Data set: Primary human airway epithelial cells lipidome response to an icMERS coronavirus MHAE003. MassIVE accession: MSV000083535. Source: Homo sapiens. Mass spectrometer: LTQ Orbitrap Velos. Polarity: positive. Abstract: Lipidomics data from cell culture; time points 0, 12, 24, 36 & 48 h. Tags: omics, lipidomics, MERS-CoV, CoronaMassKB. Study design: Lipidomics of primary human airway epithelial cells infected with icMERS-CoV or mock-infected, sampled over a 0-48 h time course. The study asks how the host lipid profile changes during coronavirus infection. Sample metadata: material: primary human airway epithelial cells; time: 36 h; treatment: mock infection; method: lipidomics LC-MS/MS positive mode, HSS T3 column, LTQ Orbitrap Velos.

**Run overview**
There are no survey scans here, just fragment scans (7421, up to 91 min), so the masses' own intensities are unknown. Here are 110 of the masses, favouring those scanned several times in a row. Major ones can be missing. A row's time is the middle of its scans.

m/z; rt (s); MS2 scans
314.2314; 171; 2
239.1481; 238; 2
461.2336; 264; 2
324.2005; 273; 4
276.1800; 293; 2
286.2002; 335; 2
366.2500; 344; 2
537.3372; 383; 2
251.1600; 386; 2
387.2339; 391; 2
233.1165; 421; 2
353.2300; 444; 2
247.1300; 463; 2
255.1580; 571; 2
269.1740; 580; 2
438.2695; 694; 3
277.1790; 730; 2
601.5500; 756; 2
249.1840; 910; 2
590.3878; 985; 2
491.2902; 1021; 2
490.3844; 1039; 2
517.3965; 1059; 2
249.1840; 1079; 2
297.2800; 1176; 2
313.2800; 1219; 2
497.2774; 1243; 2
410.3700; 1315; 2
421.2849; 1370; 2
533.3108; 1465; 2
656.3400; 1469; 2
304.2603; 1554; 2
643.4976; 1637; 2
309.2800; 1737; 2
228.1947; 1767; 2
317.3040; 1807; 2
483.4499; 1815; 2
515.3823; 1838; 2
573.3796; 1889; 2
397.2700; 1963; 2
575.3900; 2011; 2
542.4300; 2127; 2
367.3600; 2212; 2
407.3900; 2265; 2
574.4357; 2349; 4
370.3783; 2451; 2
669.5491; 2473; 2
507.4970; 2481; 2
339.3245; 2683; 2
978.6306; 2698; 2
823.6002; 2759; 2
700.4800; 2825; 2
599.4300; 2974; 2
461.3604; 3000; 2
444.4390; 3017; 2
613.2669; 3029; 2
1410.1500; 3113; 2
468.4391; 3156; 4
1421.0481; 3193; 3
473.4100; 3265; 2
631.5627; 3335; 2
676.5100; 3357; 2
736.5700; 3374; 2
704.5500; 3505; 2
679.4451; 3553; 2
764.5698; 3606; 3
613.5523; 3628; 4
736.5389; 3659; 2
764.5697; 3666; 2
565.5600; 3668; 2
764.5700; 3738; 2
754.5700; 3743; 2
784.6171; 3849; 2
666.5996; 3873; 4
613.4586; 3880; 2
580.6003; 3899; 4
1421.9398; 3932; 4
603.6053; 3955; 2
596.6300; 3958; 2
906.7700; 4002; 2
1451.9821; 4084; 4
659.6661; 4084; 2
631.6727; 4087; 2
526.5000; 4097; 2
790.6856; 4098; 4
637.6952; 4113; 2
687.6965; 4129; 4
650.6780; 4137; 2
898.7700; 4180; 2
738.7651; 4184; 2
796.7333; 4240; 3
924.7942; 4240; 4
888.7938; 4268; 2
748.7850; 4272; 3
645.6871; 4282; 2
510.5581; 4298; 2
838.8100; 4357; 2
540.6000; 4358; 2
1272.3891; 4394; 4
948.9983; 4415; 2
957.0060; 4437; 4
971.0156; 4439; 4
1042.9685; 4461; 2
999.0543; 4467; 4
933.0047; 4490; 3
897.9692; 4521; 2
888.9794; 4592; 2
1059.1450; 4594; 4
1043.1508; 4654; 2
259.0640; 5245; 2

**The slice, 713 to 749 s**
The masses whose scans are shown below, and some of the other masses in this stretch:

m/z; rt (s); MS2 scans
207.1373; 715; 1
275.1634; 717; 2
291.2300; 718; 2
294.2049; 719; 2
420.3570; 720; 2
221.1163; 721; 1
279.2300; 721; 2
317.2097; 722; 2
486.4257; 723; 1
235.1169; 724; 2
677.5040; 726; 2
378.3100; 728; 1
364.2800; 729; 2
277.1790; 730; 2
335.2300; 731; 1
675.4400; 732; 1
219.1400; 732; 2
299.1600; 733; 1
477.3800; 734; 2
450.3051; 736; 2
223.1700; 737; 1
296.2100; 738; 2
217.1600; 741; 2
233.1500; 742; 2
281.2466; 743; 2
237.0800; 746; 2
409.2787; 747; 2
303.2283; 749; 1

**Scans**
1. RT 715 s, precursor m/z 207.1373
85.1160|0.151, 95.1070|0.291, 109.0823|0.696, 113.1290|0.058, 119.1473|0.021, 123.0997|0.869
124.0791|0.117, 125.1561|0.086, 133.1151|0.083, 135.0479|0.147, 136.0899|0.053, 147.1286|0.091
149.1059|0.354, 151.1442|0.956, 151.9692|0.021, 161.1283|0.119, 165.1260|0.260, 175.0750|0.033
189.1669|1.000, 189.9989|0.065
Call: Best ion formula, uncertain: C13H19O2+. A better scan would help confirm this. Some main peaks are unassigned, so the spectrum may be mixed.

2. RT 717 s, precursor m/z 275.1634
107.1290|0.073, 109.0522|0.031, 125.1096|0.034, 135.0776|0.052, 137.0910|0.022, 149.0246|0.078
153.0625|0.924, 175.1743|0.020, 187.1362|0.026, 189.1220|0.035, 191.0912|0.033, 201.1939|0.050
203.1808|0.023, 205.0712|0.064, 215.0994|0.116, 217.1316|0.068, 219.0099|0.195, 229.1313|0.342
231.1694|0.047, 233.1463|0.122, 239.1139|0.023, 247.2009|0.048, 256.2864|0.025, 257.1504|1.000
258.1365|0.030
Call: Composition C17H23O3+; not identified further. A better scan would help confirm this. Some main peaks are unassigned, so the spectrum may be mixed.

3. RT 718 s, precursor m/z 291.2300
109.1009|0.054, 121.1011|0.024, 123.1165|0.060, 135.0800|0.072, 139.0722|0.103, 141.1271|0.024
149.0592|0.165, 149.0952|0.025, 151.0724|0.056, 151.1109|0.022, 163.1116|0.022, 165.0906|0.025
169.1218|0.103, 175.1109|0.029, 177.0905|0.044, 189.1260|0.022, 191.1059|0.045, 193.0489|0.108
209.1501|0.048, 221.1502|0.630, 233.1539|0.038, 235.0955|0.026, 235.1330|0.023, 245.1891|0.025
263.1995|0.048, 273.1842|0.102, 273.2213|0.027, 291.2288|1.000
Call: Best ion formula, uncertain: C19H31O2+. The call may need more than this one scan.

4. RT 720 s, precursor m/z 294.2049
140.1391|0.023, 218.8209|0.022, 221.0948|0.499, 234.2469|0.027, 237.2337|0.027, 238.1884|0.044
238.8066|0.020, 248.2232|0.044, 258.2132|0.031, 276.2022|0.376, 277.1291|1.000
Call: Best ion formula, uncertain: C17H28NO3+. Some main peaks are unassigned, so the spectrum may be mixed.

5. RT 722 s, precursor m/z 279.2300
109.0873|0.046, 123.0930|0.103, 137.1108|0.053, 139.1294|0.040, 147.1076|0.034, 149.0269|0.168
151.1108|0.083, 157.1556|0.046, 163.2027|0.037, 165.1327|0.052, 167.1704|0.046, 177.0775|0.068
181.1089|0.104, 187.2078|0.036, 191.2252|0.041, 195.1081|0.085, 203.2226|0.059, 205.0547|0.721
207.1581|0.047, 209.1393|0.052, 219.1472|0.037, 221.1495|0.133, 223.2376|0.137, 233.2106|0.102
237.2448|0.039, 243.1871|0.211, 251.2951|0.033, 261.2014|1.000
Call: Composition C18H31O2+; not identified further. A better scan would help confirm this. Some main peaks are unassigned, so the spectrum may be mixed.

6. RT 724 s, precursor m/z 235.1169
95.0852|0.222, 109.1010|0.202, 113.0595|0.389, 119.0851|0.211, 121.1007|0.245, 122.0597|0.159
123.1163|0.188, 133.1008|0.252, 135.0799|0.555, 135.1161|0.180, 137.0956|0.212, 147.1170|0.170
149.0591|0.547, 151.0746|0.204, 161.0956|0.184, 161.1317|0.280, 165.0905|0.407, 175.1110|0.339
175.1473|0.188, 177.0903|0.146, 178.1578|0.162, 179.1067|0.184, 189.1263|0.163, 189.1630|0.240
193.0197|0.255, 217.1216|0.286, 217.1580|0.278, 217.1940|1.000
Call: Small ions: 147.1170 C11H15+, 109.1010 C8H13+, 95.0852 C7H11+.

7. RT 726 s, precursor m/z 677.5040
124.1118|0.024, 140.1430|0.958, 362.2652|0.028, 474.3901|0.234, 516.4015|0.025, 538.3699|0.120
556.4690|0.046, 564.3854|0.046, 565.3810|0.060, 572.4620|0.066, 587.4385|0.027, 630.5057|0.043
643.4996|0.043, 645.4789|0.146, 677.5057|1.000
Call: Best ion formula, uncertain: C37H74O8P+. A better scan would help confirm this.

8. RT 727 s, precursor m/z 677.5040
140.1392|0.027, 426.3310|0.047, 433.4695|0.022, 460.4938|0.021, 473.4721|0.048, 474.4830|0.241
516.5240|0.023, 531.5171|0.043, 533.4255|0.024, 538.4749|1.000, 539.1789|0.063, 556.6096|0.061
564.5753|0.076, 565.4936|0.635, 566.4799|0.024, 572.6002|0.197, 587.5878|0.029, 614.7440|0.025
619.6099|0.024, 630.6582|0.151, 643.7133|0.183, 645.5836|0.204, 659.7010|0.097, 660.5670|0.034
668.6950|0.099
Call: Best ion formula, uncertain: C37H74O8P+. A better scan would help confirm this.

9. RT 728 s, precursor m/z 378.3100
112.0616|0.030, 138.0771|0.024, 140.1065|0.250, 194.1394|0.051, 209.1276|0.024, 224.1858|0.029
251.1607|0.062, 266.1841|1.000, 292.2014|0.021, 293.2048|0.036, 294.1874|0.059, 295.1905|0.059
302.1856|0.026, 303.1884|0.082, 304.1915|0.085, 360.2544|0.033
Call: Candidate ion formulas, none certain: C22H40N3O2+ 0.20.

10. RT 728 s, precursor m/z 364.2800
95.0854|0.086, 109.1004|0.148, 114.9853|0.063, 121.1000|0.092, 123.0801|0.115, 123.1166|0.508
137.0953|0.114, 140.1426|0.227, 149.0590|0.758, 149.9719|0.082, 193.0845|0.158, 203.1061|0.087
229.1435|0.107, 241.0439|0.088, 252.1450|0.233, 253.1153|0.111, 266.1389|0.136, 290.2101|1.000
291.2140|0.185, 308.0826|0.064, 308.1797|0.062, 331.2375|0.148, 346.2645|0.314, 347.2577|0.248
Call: Best ion formula, uncertain: C22H38NO3+. A better scan would help confirm this.
Annotated peaks: 347.2577 = C22H35O3+ | 290.2101 = C18H28NO2+ | 193.0845 = C11H13O3+ | 149.0590 = C9H9O2+ | 140.1426 = C9H18N+ | 137.0953 = C9H13O+ | 123.1166 = C9H15+ | 123.0801 = C8H11O+ | 121.1000 = C9H13+ | 109.1004 = C8H13+ | 95.0854 = C7H11+

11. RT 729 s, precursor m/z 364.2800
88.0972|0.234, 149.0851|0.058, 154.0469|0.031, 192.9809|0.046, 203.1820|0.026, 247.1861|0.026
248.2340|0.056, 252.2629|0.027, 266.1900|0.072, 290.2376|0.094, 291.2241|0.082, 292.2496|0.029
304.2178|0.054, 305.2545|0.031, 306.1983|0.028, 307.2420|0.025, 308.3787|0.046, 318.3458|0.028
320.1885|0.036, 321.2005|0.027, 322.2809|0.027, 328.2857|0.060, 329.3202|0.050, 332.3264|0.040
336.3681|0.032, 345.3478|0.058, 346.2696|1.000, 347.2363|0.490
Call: Best ion formula, uncertain: C22H38NO3+. A better scan would help confirm this.

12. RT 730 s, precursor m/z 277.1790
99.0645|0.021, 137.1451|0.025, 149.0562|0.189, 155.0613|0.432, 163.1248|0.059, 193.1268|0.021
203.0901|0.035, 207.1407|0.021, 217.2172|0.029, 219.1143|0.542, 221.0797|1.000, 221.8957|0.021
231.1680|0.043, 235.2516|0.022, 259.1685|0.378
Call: Composition C17H25O3+; not identified further. A better scan would help confirm this. Some main peaks are unassigned, so the spectrum may be mixed.

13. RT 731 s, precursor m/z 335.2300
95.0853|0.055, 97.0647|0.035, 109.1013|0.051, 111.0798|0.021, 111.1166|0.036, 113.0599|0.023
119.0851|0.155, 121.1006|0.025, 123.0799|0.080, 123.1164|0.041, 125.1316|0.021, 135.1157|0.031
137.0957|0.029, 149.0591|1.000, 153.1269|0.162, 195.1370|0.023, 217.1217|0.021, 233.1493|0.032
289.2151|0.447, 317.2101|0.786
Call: Small ions: 119.0851 C9H11+, 109.1013 C8H13+, 95.0853 C7H11+.

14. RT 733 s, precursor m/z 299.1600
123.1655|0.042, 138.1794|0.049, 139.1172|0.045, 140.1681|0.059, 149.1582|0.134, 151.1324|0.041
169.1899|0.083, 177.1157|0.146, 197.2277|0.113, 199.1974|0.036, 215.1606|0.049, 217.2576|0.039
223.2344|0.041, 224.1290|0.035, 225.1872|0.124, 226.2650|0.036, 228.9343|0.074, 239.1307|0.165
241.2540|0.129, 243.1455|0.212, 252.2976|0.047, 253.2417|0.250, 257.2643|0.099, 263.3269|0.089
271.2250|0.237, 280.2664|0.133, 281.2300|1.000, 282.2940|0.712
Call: Best ion formula, uncertain: C17H24NaO3+. Another ion of the same compound would help confirm this. Some main peaks are unassigned, so the spectrum may be mixed.

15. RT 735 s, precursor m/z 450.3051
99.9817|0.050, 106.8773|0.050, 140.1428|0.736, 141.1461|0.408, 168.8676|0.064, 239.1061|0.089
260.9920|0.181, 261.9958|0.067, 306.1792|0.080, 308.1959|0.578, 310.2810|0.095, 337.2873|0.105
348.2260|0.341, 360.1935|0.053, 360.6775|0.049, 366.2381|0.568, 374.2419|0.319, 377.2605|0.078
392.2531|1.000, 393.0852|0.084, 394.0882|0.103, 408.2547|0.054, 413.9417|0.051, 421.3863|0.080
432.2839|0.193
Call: Best ion formula, uncertain: C23H40N5O4+.
Annotated peaks: 392.2531 = C21H34N3O4+ | 374.2419 = C21H32N3O3+ | 366.2381 = C19H32N3O4+ | 348.2260 = C19H30N3O3+ | 308.1959 = C16H26N3O3+ | 306.1792 = C16H24N3O3+ | 239.1061 = C16H15O2+ | 140.1428 = C9H18N+

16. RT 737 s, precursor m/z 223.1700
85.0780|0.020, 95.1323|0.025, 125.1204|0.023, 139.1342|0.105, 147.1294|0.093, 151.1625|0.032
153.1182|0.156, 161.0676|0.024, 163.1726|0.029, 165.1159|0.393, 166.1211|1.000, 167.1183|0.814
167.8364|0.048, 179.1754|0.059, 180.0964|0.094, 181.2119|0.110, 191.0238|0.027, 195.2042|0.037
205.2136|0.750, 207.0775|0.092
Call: Best ion formula, uncertain: C14H23O2+. A better scan would help confirm this. Some main peaks are unassigned, so the spectrum may be mixed.

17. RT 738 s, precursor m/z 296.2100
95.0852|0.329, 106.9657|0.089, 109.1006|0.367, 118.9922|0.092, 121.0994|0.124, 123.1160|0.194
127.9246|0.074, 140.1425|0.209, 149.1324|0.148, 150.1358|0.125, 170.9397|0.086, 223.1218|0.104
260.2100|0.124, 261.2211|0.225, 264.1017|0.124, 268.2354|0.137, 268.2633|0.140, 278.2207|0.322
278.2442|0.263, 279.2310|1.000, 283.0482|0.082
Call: Small ions: 149.1324 C11H17+, 140.1425 C9H18N+, 123.1160 C9H15+, 109.1006 C8H13+, 95.0852 C7H11+.

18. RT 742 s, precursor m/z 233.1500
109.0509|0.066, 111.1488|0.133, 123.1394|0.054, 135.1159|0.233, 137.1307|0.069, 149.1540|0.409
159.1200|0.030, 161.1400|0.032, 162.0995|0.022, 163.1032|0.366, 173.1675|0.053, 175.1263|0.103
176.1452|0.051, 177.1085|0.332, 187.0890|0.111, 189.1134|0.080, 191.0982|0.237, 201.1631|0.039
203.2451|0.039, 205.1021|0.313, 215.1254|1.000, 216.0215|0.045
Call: Composition C13H22NaO2+; not identified further. Another ion of the same compound would help confirm this. Some main peaks are unassigned, so the spectrum may be mixed.

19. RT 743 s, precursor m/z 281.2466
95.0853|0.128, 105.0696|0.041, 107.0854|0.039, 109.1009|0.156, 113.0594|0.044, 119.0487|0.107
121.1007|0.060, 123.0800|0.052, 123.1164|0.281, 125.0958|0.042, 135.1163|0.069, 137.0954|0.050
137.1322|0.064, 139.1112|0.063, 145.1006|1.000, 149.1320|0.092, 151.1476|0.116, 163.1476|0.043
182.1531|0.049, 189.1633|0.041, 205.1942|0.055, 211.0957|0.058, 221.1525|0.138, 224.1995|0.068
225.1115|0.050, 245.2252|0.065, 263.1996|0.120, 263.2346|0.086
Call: Likely formula C18H32O2 ([M+H]+, ion C18H33O2+).
Annotated peaks: 263.2346 = C18H31O+ | 245.2252 = C18H29+ | 205.1942 = C15H25+ | 163.1476 = C12H19+ | 151.1476 = C11H19+ | 149.1320 = C11H17+ | 145.1006 = C11H13+ | 139.1112 = C9H15O+ | 137.1322 = C10H17+ | 137.0954 = C9H13O+ | 135.1163 = C10H15+ | 125.0958 = C8H13O+ | 123.1164 = C9H15+ | 123.0800 = C8H11O+ | 121.1007 = C9H13+ | 113.0594 = C6H9O2+ | 109.1009 = C8H13+ | 105.0696 = C8H9+ | 95.0853 = C7H11+

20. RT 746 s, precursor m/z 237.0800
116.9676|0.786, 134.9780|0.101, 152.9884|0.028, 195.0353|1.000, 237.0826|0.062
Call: Reads as inorganic or metal-containing ion. A better scan would help confirm this.

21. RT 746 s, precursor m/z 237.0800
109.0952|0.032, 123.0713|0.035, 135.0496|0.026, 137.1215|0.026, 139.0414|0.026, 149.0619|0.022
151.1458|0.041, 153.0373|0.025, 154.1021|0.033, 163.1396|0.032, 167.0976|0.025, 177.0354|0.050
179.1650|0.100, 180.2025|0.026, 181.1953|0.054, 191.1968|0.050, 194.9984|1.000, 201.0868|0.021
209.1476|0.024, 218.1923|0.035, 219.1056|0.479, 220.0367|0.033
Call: Reads as inorganic or metal-containing ion. A better scan would help confirm this.

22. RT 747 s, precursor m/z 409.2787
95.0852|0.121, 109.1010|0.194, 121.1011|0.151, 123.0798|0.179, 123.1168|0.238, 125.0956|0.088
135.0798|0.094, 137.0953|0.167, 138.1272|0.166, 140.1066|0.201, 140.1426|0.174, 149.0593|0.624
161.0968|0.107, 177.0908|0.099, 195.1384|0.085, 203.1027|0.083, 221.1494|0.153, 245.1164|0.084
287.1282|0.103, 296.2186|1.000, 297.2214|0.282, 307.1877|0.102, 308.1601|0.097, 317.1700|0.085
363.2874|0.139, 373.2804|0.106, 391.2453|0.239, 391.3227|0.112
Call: Small ions: 140.1426 C9H18N+, 138.1272 C9H16N+, 123.1168 C9H15+, 121.1011 C9H13+, 109.1010 C8H13+, 95.0852 C7H11+. Candidate ion formulas, none certain: C21H37N4O4+ 0.10.

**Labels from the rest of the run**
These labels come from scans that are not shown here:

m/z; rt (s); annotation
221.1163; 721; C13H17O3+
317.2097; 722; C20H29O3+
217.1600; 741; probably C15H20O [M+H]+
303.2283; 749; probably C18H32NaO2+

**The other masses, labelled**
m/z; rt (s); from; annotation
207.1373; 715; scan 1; tentatively C13H19O2+ (the spectrum may be mixed)
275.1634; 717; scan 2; probably C17H23O3+ (the spectrum may be mixed)
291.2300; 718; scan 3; tentatively C19H31O2+
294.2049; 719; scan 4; tentatively C17H28NO3+ (the spectrum may be mixed)
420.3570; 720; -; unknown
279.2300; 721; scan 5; probably C18H31O2+ (the spectrum may be mixed)
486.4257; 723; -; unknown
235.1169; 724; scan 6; unknown
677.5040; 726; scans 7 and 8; tentatively C37H74O8P+
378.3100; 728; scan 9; unknown
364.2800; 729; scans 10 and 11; tentatively C22H38NO3+
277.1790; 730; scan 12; probably C17H25O3+ (the spectrum may be mixed)
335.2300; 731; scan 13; unknown
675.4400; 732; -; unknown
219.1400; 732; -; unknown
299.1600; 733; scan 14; tentatively C17H24NaO3+ (the spectrum may be mixed)
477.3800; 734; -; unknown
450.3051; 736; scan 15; tentatively C23H40N5O4+
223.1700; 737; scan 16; tentatively C14H23O2+ (the spectrum may be mixed)
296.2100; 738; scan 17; unknown
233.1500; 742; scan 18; probably C13H22NaO2+ (the spectrum may be mixed)
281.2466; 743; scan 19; probably C18H32O2 [M+H]+
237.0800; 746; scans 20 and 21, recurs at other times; probably an inorganic or metal-containing ion (perhaps background, or a peak's tail)
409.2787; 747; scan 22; unknown